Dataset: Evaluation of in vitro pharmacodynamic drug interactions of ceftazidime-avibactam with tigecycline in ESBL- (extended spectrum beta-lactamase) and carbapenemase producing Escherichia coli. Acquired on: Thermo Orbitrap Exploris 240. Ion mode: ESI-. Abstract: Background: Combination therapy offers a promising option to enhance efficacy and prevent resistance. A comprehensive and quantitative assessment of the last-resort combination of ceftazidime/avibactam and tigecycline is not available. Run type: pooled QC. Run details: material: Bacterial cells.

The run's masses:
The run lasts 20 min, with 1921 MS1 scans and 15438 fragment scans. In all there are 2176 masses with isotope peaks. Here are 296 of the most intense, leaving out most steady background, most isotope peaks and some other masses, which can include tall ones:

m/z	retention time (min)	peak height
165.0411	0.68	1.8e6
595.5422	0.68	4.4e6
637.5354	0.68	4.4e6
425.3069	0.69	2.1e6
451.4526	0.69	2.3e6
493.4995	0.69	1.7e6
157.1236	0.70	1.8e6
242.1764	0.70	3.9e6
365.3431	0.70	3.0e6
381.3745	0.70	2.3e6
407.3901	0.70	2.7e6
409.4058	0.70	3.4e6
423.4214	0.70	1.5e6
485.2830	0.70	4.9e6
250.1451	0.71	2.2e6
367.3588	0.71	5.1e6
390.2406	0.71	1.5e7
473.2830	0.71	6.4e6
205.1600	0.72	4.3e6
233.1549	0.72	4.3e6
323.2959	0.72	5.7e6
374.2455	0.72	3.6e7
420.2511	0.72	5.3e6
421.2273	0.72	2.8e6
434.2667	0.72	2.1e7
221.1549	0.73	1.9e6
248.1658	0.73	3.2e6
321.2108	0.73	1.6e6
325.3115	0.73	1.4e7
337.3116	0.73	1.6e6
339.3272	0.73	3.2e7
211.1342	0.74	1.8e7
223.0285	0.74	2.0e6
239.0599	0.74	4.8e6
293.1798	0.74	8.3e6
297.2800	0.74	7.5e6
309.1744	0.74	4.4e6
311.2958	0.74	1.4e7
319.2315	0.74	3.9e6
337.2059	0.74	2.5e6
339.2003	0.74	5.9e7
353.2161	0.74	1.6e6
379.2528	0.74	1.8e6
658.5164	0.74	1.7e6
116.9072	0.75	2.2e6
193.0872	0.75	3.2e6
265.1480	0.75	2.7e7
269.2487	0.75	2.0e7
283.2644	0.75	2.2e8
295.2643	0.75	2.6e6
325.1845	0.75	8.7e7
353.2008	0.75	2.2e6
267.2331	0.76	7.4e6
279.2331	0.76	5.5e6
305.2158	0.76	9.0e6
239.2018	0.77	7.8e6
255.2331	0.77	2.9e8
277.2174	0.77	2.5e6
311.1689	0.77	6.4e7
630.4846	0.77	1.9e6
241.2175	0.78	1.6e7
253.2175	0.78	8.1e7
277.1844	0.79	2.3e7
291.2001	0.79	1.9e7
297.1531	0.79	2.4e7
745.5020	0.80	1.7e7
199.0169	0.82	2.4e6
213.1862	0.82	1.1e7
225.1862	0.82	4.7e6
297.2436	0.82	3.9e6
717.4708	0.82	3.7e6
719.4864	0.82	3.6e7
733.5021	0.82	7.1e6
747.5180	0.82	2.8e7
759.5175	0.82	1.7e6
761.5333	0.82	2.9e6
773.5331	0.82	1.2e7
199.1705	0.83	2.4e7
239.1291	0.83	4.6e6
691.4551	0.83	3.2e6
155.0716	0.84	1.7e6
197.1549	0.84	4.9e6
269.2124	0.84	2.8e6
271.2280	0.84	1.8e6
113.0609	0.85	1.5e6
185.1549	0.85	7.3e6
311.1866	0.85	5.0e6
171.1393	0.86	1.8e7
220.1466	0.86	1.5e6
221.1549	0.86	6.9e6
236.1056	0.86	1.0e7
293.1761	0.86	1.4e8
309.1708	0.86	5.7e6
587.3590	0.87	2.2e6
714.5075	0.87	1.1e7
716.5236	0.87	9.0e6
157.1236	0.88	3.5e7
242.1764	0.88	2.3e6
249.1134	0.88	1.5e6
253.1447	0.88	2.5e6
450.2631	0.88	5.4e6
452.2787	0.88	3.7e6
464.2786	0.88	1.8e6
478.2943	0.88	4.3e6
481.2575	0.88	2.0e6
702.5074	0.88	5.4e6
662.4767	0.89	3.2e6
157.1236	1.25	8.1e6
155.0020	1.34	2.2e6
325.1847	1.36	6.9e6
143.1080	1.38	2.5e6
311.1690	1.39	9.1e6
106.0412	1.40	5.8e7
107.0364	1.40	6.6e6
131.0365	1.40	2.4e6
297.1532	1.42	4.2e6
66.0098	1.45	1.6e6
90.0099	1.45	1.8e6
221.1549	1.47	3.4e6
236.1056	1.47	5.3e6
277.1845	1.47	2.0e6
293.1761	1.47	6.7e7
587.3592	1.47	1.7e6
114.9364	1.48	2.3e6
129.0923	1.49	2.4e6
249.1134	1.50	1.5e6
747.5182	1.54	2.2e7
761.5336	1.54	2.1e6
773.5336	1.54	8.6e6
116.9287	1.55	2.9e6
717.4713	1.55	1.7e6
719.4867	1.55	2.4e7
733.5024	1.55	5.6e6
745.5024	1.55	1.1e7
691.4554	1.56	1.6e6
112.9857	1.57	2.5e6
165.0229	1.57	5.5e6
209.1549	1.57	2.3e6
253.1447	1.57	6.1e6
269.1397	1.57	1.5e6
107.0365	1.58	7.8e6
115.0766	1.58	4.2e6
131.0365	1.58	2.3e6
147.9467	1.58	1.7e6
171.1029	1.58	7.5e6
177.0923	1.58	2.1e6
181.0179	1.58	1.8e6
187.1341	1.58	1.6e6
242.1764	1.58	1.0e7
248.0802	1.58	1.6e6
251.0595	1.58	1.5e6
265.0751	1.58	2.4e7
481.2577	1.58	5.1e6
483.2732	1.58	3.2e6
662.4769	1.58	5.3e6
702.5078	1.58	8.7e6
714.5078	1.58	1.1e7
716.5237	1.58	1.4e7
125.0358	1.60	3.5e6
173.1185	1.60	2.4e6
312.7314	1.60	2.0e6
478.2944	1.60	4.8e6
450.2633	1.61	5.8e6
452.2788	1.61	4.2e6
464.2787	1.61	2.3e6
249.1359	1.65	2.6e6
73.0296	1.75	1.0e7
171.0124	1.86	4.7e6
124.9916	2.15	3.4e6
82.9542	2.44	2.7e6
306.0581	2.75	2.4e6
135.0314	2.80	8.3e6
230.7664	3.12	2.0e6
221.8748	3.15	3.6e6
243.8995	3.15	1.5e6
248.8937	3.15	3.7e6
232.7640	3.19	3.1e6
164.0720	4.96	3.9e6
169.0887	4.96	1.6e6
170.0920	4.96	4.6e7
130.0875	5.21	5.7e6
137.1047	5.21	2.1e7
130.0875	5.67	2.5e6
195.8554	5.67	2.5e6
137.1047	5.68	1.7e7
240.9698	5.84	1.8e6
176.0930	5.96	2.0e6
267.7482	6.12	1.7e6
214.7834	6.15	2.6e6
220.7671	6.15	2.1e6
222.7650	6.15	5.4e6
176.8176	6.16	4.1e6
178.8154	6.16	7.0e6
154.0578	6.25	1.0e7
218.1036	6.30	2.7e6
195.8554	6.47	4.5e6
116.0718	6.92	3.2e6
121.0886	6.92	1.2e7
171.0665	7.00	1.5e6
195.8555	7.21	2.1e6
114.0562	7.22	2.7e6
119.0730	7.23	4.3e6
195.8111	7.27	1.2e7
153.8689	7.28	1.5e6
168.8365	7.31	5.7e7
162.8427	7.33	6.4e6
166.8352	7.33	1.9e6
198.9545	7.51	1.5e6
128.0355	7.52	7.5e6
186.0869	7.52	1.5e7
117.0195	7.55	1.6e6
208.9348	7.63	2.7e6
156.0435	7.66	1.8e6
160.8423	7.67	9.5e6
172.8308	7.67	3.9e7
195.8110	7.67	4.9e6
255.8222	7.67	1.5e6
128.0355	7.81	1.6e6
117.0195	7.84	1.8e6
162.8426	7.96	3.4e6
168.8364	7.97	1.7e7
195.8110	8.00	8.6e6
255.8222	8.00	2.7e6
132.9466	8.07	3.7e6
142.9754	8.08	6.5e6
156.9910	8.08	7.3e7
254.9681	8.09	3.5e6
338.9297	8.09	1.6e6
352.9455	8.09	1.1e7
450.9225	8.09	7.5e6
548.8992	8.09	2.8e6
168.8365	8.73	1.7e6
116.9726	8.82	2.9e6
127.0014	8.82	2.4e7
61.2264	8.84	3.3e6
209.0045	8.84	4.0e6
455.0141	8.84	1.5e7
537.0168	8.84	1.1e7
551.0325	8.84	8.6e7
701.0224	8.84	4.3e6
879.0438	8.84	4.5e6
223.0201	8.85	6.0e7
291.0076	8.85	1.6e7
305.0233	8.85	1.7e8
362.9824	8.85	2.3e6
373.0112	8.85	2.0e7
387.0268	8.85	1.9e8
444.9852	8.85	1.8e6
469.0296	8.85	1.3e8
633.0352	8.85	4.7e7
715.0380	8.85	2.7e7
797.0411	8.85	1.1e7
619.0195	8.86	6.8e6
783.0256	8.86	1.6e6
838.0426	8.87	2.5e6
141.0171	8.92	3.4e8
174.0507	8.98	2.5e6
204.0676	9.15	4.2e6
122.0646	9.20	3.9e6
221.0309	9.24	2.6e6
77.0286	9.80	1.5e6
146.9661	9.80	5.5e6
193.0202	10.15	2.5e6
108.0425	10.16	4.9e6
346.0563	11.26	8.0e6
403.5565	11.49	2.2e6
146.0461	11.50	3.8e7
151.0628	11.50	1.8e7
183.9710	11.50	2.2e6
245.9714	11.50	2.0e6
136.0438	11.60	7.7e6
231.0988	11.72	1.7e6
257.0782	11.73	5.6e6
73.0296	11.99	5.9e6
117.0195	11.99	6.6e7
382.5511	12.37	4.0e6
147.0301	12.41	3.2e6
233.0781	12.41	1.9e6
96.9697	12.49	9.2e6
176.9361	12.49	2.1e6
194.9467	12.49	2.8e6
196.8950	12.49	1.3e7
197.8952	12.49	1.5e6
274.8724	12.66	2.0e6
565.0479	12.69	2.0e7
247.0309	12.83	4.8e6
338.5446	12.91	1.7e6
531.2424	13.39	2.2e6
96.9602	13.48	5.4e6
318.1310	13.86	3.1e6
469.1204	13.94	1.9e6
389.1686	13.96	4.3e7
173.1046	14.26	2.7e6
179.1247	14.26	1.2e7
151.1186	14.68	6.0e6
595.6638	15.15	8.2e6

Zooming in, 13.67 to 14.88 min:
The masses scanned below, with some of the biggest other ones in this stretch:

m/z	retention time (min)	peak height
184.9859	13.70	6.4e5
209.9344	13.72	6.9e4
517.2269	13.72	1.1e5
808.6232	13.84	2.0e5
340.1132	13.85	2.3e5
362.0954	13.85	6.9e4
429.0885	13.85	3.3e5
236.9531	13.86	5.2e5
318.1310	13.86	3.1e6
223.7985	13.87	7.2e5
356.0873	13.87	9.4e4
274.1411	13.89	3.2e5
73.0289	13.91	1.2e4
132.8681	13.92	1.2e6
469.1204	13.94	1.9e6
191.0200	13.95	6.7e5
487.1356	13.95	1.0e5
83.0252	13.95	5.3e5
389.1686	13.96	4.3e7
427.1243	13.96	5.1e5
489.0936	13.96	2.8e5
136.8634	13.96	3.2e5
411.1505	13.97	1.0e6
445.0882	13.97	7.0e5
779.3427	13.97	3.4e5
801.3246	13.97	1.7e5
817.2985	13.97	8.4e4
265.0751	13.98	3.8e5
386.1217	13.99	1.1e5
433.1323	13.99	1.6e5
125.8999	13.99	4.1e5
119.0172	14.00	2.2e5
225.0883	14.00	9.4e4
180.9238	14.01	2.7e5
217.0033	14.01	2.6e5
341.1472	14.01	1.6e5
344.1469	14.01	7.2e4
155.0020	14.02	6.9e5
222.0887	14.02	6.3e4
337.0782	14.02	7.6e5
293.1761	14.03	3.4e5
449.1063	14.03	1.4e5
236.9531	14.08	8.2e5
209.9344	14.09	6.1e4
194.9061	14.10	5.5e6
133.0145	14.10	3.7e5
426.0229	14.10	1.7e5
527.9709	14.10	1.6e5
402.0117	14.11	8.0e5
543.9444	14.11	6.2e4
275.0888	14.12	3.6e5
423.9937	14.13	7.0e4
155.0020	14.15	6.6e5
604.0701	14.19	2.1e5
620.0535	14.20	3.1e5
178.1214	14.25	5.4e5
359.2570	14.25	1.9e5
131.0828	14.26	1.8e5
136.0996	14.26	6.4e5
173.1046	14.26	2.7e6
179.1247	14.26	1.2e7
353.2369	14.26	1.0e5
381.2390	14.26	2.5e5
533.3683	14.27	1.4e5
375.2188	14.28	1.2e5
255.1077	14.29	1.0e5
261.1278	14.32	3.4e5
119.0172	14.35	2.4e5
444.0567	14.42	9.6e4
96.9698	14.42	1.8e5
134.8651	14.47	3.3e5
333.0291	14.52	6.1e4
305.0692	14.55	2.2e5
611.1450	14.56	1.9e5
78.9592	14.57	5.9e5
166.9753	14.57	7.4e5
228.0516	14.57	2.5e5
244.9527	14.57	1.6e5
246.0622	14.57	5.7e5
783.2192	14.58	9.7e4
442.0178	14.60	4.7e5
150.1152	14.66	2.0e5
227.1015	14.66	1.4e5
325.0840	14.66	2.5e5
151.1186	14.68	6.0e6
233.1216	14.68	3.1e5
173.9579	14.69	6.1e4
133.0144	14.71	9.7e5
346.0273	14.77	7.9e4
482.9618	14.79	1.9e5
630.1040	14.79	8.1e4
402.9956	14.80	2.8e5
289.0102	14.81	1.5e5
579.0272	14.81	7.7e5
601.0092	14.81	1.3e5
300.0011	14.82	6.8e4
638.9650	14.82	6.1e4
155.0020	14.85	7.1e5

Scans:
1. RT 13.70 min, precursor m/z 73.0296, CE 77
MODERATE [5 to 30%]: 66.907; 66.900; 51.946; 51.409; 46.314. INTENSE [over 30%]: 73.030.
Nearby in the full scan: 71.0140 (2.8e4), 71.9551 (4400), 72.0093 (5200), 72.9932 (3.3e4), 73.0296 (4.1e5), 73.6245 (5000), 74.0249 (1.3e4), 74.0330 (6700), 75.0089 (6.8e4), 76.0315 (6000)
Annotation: Ion formula C3H5O2-; adduct and structure open.

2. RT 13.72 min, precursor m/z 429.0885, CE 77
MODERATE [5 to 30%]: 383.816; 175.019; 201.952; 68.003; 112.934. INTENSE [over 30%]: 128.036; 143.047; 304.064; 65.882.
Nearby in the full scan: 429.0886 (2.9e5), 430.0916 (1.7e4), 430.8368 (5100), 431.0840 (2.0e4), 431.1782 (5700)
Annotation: No confident match or formula.

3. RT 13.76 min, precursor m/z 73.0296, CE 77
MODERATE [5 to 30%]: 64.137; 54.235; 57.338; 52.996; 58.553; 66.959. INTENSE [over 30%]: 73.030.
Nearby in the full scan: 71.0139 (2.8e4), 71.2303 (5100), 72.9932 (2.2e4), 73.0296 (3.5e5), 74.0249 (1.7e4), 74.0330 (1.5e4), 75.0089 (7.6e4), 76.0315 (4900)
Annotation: Ion formula C3H5O2-; adduct and structure open. This scan alone may not settle the call.

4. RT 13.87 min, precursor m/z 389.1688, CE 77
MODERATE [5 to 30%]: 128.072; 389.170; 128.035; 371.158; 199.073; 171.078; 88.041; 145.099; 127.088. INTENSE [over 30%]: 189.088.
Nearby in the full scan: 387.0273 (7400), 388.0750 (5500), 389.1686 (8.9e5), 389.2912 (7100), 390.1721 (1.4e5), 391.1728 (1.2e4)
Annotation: Likely alanyl-gamma-glutamyl-meso-diaminopimelic acid, CC(N)C(=O)NC(CCC(=O)NC(CCCC(N)C(=O)O)C(=O)O)C(=O)O or a close isomer (C15H26N4O8, [M-H]-).
Assigned peaks:
  389.170 C15H25N4O8- precursor
  371.158 C15H23N4O7- (loss of H2O)
  199.073 C8H11N2O4-
  189.088 C7H13N2O4-
  171.078 C7H11N2O3-
  145.099 C6H13N2O2-
  128.072 C6H10NO2-
  128.035 C5H6NO3-
  127.088 C6H11N2O-
  88.041 C3H6NO2-

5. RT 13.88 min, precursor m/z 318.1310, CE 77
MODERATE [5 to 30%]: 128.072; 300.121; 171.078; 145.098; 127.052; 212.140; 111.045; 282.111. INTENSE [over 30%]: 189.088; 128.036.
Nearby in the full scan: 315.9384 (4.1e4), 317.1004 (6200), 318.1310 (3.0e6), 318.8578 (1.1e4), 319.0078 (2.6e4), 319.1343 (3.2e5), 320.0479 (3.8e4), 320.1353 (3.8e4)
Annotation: Ion formula C12H20N3O7-; adduct and structure open. Likely class: Carboxylic acids and derivatives.
Assigned peaks:
  300.121 C12H18N3O6- (loss of H2O)
  212.140 C10H18N3O2-
  189.088 C7H13N2O4-
  171.078 C7H11N2O3-
  145.098 C6H13N2O2-
  128.072 C6H10NO2-
  128.036 C5H6NO3-
  127.052 C5H7N2O2-
  111.045 C6H7O2-

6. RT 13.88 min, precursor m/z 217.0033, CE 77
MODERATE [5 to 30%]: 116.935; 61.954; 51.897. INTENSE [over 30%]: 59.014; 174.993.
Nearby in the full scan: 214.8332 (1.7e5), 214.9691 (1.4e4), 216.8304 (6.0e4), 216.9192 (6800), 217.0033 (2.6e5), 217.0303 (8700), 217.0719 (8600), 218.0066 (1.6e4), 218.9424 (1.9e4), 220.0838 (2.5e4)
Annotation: Formula candidates: C4H11O6P2- 0.11. Mass differences fit C2H2O to 174.993.

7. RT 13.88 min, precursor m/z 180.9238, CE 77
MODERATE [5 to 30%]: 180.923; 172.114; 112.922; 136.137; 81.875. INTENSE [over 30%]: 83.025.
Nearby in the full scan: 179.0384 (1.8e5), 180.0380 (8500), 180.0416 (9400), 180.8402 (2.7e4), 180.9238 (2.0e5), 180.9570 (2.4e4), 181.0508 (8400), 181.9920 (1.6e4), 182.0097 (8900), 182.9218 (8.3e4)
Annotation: Not annotated.

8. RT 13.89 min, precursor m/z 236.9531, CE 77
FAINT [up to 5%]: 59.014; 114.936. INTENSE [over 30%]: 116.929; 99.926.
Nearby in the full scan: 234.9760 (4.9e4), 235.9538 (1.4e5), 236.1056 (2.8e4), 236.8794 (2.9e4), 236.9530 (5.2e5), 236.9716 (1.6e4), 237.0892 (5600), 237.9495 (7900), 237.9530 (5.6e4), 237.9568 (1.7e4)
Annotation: Reads as inorganic or metal-containing ion. This scan alone may not settle the call.

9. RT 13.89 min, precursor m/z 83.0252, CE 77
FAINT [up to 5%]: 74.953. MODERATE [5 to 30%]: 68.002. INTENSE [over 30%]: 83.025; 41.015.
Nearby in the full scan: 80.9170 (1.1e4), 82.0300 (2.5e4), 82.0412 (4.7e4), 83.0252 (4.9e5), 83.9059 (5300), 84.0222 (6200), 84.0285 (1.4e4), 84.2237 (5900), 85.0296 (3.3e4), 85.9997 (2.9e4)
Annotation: Likely formula C3H4N2O ([M-H]-, ion C3H3N2O-).
Assigned peaks:
  83.025 C3H3N2O- precursor
  68.002 C2N2O-•
Candidates for C3H4N2O [M-H]-, with the chance of each:
  1,3-Dihydroimidazol-2-one, O=c1[nH]cc[nH]1, p=28%
  Cyanoacetamide, N#CCC(N)=O, p=4%
  other, p=68%

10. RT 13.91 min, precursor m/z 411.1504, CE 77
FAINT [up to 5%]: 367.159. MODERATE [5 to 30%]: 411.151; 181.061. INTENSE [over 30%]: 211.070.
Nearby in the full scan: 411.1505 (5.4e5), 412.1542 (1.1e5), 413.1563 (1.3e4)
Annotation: Comes out with scan 4, and together they fit one molecule, C15H26N4O8, as [M-H]- there and [M+Na-2H]- here. Likely alanyl-gamma-glutamyl-meso-diaminopimelic acid, CC(N)C(=O)NC(CCC(=O)NC(CCCC(N)C(=O)O)C(=O)O)C(=O)O or a close isomer (C15H26N4O8, [M+Na-2H]-). Another ion of the same compound would help confirm this.
Assigned peaks:
  411.151 C15H24N4NaO8- precursor
  367.159 C14H24N4NaO6- (loss of CO2)
  211.070 C7H12N2NaO4-
  181.061 C8H9N2O3-

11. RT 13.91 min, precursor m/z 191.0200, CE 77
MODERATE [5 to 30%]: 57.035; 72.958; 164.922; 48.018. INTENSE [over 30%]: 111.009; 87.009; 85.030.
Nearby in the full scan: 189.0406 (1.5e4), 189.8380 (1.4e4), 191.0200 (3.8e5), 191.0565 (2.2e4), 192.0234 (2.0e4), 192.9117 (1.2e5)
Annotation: Likely Citric acid, O=C(O)CC(O)(CC(=O)O)C(=O)O or a close isomer (C6H8O7, [M-H]-). Likely class: Carboxylic acids and derivatives.
Assigned peaks:
  111.009 C5H3O3- (loss of CH4O4)
  87.009 C3H3O3-
  85.030 C4H5O2-
  57.035 C3H5O-
Candidates for C6H8O7 [M-H]-, with the chance of each:
  Citric acid, O=C(O)CC(O)(CC(=O)O)C(=O)O, p=46%
  other, p=54%

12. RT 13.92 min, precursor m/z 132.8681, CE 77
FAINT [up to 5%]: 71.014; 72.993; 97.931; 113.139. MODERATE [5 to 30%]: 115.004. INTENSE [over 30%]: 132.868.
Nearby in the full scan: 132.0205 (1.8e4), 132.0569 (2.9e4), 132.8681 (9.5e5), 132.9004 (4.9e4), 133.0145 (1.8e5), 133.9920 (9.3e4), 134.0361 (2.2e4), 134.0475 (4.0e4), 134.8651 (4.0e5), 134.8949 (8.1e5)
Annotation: No confident match or formula.

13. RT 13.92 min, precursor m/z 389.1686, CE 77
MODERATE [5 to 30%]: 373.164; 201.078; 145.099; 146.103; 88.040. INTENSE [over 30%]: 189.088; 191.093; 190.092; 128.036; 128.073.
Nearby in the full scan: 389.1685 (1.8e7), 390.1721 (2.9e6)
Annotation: Likely alanyl-gamma-glutamyl-meso-diaminopimelic acid, CC(N)C(=O)NC(CCC(=O)NC(CCCC(N)C(=O)O)C(=O)O)C(=O)O or a close isomer (C15H26N4O8, [M-H]-). This scan alone may not settle the call.
Assigned peaks:
  201.078 C10H9N4O-
  191.093 C8H15O5-
  189.088 C7H13N2O4-
  145.099 C6H13N2O2-
  128.073 C6H10NO2-
  128.036 C5H6NO3-
  88.040 C3H6NO2-

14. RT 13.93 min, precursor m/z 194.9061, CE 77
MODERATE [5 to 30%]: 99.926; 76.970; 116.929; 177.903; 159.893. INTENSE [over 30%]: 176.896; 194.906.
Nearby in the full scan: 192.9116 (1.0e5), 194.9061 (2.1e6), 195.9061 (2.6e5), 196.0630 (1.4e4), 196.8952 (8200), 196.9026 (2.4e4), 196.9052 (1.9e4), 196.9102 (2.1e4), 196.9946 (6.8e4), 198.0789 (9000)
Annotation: Reads as inorganic or metal-containing ion.

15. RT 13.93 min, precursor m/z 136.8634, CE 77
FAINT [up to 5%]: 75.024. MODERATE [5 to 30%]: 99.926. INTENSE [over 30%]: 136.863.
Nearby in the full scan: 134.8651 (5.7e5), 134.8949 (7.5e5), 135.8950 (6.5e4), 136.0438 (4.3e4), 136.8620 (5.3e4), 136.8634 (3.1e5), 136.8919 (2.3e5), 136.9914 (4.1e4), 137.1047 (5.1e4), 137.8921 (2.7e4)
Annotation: Reads as inorganic or metal-containing ion. This scan alone may not settle the call. The spectrum may be mixed.

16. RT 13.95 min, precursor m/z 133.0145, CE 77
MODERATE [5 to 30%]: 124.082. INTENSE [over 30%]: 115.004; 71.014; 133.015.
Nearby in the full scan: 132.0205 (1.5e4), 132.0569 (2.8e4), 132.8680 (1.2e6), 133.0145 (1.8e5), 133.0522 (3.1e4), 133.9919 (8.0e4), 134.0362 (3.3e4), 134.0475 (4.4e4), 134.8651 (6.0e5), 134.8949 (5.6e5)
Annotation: Ion formula C4H5O5-; adduct and structure open.
Assigned peaks:
  133.015 C4H5O5- precursor
  115.004 C4H3O4- (loss of H2O)
  71.014 C3H3O2- (loss of CH2O3)

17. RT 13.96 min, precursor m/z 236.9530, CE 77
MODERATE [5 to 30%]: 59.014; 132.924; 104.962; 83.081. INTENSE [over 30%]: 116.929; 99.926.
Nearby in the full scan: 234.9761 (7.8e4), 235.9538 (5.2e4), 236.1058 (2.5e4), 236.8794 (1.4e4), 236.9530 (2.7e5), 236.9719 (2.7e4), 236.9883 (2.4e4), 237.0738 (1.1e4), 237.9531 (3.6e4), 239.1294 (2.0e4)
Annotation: Reads as inorganic or metal-containing ion. This scan alone may not settle the call.

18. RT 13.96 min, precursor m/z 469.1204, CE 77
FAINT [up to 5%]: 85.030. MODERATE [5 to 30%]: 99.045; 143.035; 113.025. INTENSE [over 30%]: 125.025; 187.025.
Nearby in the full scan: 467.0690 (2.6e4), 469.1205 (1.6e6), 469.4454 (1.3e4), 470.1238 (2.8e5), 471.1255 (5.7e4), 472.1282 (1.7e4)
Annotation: Ion formula probably C17H25O15-. Likely class: Organooxygen compounds.
Assigned peaks:
  187.025 C7H7O6-
  143.035 C6H7O4-
  125.025 C6H5O3-
  113.025 C5H5O3-
  99.045 C5H7O2-
  85.030 C4H5O2-

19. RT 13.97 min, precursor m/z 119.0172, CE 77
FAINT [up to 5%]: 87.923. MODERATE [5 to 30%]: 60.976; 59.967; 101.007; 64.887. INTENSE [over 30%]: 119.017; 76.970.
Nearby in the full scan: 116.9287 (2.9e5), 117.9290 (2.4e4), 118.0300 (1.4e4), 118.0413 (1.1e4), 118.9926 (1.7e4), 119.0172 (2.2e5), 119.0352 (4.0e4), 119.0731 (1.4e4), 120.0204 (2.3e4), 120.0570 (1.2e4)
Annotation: Ion formula probably C4H7O2S-. Likely class: Sulfonyls.
Assigned peaks:
  119.017 C4H7O2S- precursor
  101.007 C4H5OS- (loss of H2O)
  76.970 CHO2S- (loss of C3H6)
  60.976 CHOS- (loss of C3H6O)

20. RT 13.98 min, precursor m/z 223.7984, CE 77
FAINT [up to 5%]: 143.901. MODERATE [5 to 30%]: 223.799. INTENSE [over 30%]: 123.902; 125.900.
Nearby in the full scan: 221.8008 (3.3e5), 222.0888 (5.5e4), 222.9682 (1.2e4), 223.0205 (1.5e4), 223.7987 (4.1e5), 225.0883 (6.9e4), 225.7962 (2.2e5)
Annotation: Reads as inorganic or metal-containing ion.

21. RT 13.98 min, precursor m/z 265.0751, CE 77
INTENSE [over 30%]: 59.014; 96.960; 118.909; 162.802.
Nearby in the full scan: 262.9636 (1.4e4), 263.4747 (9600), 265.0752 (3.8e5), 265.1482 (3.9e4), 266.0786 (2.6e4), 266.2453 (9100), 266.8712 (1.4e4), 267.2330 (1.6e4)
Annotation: Ion formula probably C10H17O6S-. This scan alone may not settle the call.
Assigned peaks:
  96.960 HO4S-
  59.014 C2H3O2-

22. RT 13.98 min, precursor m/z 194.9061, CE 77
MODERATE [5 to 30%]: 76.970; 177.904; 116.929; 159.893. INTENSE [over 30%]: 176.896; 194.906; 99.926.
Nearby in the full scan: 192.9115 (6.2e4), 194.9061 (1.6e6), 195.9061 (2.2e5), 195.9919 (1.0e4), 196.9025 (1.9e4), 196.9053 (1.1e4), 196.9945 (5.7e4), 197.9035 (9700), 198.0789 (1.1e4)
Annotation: Reads as inorganic or metal-containing ion.

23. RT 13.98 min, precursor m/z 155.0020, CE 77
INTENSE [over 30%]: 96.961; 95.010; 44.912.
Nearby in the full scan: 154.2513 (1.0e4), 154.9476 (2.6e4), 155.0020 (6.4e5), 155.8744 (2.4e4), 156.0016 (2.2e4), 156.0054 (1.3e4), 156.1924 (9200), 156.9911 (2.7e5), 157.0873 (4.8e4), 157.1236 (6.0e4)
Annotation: Ion formula probably C3H7O5S-.

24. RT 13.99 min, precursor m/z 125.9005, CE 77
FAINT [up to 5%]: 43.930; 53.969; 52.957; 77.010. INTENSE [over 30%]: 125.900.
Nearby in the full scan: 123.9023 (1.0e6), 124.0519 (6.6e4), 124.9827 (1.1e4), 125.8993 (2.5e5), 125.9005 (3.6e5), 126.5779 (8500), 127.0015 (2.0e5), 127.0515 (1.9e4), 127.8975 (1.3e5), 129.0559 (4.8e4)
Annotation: Reads as inorganic or metal-containing ion.

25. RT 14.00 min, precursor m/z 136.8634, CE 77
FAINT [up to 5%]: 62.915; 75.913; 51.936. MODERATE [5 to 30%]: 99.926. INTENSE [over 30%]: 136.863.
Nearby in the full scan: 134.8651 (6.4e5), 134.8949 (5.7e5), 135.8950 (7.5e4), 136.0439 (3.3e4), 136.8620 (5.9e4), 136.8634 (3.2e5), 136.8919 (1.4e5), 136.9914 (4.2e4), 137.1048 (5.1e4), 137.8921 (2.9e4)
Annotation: Reads as inorganic or metal-containing ion. This scan alone may not settle the call. The spectrum may be mixed.

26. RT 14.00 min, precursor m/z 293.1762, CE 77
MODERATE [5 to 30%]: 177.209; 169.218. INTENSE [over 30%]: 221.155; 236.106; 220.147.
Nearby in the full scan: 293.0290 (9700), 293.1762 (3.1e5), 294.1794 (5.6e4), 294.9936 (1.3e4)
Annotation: Formula candidates: C17H25O4- 0.90.

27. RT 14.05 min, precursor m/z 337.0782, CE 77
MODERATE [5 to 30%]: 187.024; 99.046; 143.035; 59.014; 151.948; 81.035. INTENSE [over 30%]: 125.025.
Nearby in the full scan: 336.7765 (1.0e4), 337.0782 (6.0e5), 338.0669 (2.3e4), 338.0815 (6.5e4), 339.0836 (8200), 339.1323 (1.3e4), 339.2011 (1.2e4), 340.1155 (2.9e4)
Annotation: Likely formula C12H18O11 ([M-H]-, ion C12H17O11-).
Assigned peaks:
  187.024 C7H7O6-
  143.035 C6H7O4-
  125.025 C6H5O3-
  99.046 C5H7O2-
  81.035 C5H5O-
  59.014 C2H3O2-
Candidates for C12H18O11 [M-H]-, with the chance of each:
  O=C(O)CC(CC(=O)O)(CC(=O)O)OC1OCC(O)C(O)C1O (in silico), p=15%
  other, p=85%

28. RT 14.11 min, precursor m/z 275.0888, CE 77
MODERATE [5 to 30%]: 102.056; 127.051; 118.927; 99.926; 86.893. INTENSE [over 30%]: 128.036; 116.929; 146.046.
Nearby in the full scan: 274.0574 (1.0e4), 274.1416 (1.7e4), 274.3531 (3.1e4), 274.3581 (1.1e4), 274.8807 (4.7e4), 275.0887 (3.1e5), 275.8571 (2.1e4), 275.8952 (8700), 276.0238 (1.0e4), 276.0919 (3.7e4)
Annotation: Ion formula C10H15N2O7-; adduct and structure open. Likely class: Carboxylic acids and derivatives.
Assigned peaks:
  146.046 C5H8NO4-
  128.036 C5H6NO3-
  127.051 C5H7N2O2-
  102.056 C4H8NO2-

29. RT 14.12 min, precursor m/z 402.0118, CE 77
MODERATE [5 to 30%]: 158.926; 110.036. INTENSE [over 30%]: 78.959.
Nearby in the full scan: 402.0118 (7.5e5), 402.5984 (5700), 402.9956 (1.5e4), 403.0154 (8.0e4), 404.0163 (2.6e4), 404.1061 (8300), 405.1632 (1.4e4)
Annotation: Cytidine 5'-diphosphate, N=c1ccn(C2OC(COP(=O)(O)OP(=O)(O)O)C(O)C2O)c(O)n1; C9H15N3O11P2, [M-H]-. No standard was run. Likely class: Pyrimidine nucleotides.
Assigned peaks:
  110.036 C4H4N3O- from *n1ccc(=N)nc1O
  78.959 O3P- metaphosphate
Candidates for C9H15N3O11P2 [M-H]-, with the chance of each:
  Cytidine 5'-diphosphate, N=c1ccn(C2OC(COP(=O)(O)OP(=O)(O)O)C(O)C2O)c(O)n1, p=90%
  other, p=10%

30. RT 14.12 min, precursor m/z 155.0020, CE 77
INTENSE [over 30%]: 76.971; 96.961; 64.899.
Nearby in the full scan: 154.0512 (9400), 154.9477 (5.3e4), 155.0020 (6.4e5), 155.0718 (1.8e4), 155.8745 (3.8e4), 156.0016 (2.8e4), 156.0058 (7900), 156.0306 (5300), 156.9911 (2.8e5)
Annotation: Ion formula C3H7O5S-; adduct and structure open.
Assigned peaks:
  96.961 HO4S- (loss of C3H6O)
  76.971 CHO2S- (loss of C2H6O3)

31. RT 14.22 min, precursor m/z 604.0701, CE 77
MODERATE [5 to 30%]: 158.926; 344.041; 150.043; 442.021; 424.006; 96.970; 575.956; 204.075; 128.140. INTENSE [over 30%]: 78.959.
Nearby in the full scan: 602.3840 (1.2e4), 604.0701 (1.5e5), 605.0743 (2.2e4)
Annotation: [M-H]- of Guanosine diphosphate mannose (C16H25N5O16P2); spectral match. N=c1nc(O)c2ncn(C3OC(COP(=O)(O)OP(=O)(O)OC4OC(CO)C(O)C(O)C4O)C(O)C3O)c2[nH]1 Isomers are not excluded. (Purine nucleotides).
Assigned peaks:
  442.021 C15H14N3O9P2-
  344.041 C10H11N5O7P-
  78.959 O3P-

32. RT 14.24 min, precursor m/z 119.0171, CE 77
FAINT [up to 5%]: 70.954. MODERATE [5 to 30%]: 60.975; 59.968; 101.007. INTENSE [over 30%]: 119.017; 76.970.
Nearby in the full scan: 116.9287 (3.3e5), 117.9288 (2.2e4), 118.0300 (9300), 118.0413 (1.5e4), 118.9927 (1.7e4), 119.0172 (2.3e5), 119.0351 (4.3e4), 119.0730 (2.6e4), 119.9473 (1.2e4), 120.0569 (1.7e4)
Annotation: Ion formula probably C4H7O2S-. Likely class: Sulfonyls.
Assigned peaks:
  119.017 C4H7O2S- precursor
  101.007 C4H5OS- (loss of H2O)
  76.970 CHO2S- (loss of C3H6)
  60.975 CHOS- (loss of C3H6O)

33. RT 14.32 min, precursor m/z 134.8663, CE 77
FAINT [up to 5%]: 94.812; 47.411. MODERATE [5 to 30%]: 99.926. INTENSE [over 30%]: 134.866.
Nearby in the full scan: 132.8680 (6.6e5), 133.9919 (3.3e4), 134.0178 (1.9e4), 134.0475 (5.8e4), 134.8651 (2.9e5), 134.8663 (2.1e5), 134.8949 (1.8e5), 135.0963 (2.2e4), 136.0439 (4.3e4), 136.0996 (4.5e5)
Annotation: Reads as inorganic or metal-containing ion. This scan alone may not settle the call. The spectrum may be mixed.

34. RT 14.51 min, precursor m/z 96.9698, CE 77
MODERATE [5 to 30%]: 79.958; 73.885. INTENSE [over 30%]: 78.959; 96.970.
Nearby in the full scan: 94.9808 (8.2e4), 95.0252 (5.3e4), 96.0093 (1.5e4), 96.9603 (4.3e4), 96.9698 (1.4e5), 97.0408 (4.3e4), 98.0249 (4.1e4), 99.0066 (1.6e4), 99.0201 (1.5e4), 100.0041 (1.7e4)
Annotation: Ion formula CH2ClO3-; adduct and structure open.
Assigned peaks:
  96.970 CH2ClO3- precursor
  78.959 CClO2- (loss of H2O)
Candidates for CH3ClO3 [M-H]-, with the chance of each:
  chloromethanetriol, OC(O)(O)Cl, p=28%
  other, p=72%

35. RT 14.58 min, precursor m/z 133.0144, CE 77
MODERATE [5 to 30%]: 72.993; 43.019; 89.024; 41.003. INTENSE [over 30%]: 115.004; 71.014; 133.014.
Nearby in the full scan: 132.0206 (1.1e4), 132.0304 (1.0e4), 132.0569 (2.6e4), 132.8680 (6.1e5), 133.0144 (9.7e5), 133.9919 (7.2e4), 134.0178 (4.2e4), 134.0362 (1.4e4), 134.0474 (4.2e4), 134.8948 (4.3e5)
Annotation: [M-H]- of Malic acid (C4H6O5); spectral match. O=C(O)CC(O)C(=O)O.
Assigned peaks:
  133.014 C4H5O5- precursor
  115.004 C4H3O4- (loss of H2O)
  89.024 C3H5O3- (loss of CO2)
  72.993 C2HO3- (loss of C2H4O2)
  71.014 C3H3O2- (loss of CH2O3)
  43.019 C2H3O- (loss of C2H2O4)
  41.003 C2HO- (loss of C2H4O4)

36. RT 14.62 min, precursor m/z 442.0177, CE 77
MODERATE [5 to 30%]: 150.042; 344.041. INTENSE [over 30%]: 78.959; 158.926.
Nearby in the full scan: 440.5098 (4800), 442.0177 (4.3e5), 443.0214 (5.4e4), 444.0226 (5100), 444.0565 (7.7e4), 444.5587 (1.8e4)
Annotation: Putatively Guanosine diphosphate (C10H15N5O11P2, [M-H]-): Nc1nc(=O)c2ncn(C3OC(COP(=O)(O)OP(=O)(O)O)C(O)C3O)c2[nH]1.
Assigned peaks:
  344.041 C10H11N5O7P- from *P(=O)(O)OCC1OC(n2cnc3c(=O)nc(N)[nH]c32)C(O)C1O
  150.042 C5H4N5O- from *n1cnc2c(=O)nc(N)[nH]c21
  78.959 O3P- metaphosphate

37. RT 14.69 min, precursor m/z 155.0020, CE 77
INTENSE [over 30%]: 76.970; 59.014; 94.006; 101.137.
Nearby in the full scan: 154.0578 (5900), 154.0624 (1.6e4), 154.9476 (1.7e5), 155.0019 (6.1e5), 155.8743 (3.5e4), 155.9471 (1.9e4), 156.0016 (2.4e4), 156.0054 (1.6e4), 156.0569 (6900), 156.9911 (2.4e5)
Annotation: Ion formula C3H7O5S-; adduct and structure open.
Assigned peaks:
  76.970 CHO2S- (loss of C2H6O3)
  59.014 C2H3O2- (loss of CH4O3S)
Candidates for C3H8O5S [M-H]-, with the chance of each:
  methyl 2,2-dihydroxyethanesulfonate, COS(=O)(=O)CC(O)O, p=13%
  other, p=87%

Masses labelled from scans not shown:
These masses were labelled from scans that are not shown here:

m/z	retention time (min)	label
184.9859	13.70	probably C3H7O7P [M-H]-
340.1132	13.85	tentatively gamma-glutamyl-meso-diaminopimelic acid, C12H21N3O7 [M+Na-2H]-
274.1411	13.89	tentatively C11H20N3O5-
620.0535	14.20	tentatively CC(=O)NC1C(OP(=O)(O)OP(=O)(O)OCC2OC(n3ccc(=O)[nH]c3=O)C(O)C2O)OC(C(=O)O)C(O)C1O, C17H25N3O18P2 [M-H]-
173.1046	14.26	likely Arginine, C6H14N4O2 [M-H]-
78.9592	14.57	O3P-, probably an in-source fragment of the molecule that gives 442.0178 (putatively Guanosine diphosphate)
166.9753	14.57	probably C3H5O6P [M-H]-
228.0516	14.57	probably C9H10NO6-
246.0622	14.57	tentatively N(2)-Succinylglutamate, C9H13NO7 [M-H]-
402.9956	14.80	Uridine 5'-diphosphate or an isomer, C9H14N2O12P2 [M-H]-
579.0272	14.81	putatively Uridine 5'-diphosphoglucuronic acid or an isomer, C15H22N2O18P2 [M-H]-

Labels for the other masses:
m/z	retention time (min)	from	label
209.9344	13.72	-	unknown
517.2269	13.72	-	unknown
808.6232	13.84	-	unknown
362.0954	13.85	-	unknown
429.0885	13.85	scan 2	unknown
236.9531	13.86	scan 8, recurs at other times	probably an inorganic or metal-containing ion (perhaps background, or a peak's tail)
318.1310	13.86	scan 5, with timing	probably [M-H]- of the molecule that gives 340.1132 (tentatively gamma-glutamyl-meso-diaminopimelic acid)
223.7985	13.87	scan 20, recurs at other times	probably an inorganic or metal-containing ion (perhaps background, or a peak's tail)
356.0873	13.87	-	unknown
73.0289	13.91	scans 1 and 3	probably C3H5O2-
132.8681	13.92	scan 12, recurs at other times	unknown (perhaps background, or a peak's tail)
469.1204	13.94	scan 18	tentatively C17H25O15-
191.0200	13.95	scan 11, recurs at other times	likely Citric acid or an isomer, C6H8O7 [M-H]- (perhaps background, or a peak's tail)
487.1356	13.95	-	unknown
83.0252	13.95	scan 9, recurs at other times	probably C3H4N2O [M-H]- (perhaps background, or a peak's tail)
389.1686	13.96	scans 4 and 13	likely alanyl-gamma-glutamyl-meso-diaminopimelic acid or an isomer, C15H26N4O8 [M-H]-
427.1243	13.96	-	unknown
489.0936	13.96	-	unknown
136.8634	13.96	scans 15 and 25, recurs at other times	probably an inorganic or metal-containing ion (perhaps background, or a peak's tail)
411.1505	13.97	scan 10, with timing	probably [M+Na-2H]- of the molecule that gives 389.1686 (C15H26N4O8)
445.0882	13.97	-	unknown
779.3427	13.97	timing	probably [2M-H]- of the molecule that gives 389.1686 (C15H26N4O8)
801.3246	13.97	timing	probably [2M+Na-2H]- of the molecule that gives 389.1686 (C15H26N4O8)
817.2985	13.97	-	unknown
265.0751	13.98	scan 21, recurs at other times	tentatively C10H17O6S- (perhaps background, or a peak's tail)
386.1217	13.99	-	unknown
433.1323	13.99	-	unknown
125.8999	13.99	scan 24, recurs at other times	probably an inorganic or metal-containing ion (perhaps background, or a peak's tail)
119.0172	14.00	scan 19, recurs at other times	tentatively C4H7O2S- (perhaps background, or a peak's tail)
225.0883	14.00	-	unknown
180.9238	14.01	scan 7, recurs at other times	unknown (perhaps background, or a peak's tail)
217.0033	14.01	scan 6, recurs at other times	unknown (perhaps background, or a peak's tail)
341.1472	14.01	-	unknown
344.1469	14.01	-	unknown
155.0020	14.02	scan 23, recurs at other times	tentatively C3H7O5S- (perhaps background, or a peak's tail)
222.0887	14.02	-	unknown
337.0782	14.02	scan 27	probably C12H18O11 [M-H]-
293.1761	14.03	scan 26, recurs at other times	unknown (perhaps background, or a peak's tail)
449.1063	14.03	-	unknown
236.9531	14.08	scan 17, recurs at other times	probably an inorganic or metal-containing ion (perhaps background, or a peak's tail)
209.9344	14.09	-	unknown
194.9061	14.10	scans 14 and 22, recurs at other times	probably an inorganic or metal-containing ion (perhaps background, or a peak's tail)
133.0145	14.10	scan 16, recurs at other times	C4H5O5- (perhaps background, or a peak's tail)
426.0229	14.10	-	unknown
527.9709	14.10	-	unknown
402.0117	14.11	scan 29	Cytidine 5'-diphosphate, C9H15N3O11P2 [M-H]-
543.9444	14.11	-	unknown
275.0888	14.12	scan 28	C10H15N2O7-
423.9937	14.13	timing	probably [M+Na-2H]- of the molecule that gives 402.0117 (Cytidine 5'-diphosphate)
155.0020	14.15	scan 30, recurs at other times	C3H7O5S- (perhaps background, or a peak's tail)
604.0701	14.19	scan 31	putatively Guanosine diphosphate mannose or an isomer, C16H25N5O16P2 [M-H]-
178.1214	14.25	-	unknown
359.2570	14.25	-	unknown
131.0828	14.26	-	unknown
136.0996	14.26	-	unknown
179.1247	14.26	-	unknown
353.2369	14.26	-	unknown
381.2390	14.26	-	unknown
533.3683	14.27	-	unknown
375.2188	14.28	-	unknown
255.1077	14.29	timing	probably [M-H+CH3COONa]- of the molecule that gives 173.1046 (likely Arginine)
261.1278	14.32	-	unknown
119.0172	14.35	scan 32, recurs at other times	tentatively C4H7O2S- (perhaps background, or a peak's tail)
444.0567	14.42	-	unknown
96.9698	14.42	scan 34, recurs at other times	CH2ClO3- (perhaps background, or a peak's tail)
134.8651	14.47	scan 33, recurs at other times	probably an inorganic or metal-containing ion (perhaps background, or a peak's tail)
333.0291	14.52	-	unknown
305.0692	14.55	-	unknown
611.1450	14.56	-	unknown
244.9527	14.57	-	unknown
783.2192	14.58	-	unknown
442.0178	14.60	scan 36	putatively Guanosine diphosphate, C10H15N5O11P2 [M-H]-
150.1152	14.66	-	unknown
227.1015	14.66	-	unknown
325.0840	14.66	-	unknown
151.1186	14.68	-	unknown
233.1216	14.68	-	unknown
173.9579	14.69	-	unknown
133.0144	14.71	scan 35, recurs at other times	putatively Malic acid, C4H6O5 [M-H]- (perhaps background, or a peak's tail)
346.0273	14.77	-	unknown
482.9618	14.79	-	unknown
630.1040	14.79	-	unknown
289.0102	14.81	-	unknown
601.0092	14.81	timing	probably [M+Na-2H]- of the molecule that gives 579.0272 (putatively Uridine 5'-diphosphoglucuronic acid or an isomer)
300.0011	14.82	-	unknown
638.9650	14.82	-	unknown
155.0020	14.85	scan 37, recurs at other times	C3H7O5S- (perhaps background, or a peak's tail)

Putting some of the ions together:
- At 13.85 min, 2 masses probably come from one molecule, tentatively gamma-glutamyl-meso-diaminopimelic acid (C12H21N3O7): 340.1132 [M+Na-2H]- and 318.1310 [M-H]-.
- At 13.96 min, 4 masses probably come from one molecule, likely alanyl-gamma-glutamyl-meso-diaminopimelic acid or an isomer (C15H26N4O8): 389.1686 [M-H]-, 411.1505 [M+Na-2H]-, 779.3427 [2M-H]- and 801.3246 [2M+Na-2H]-.
- At 14.11 min, 2 masses probably come from one molecule, Cytidine 5'-diphosphate (C9H15N3O11P2): 402.0117 [M-H]- and 423.9937 [M+Na-2H]-.
- At 14.26 min, 2 masses probably come from one molecule, likely Arginine (C6H14N4O2): 173.1046 [M-H]- and 255.1077 [M-H+CH3COONa]-.
- At 14.60 min, 2 masses probably come from one molecule, putatively Guanosine diphosphate (C10H15N5O11P2): 442.0178 [M-H]- and 78.9592 fragment.
- At 14.81 min, 2 masses probably come from one molecule, putatively Uridine 5'-diphosphoglucuronic acid or an isomer (C15H22N2O18P2): 579.0272 [M-H]- and 601.0092 [M+Na-2H]-.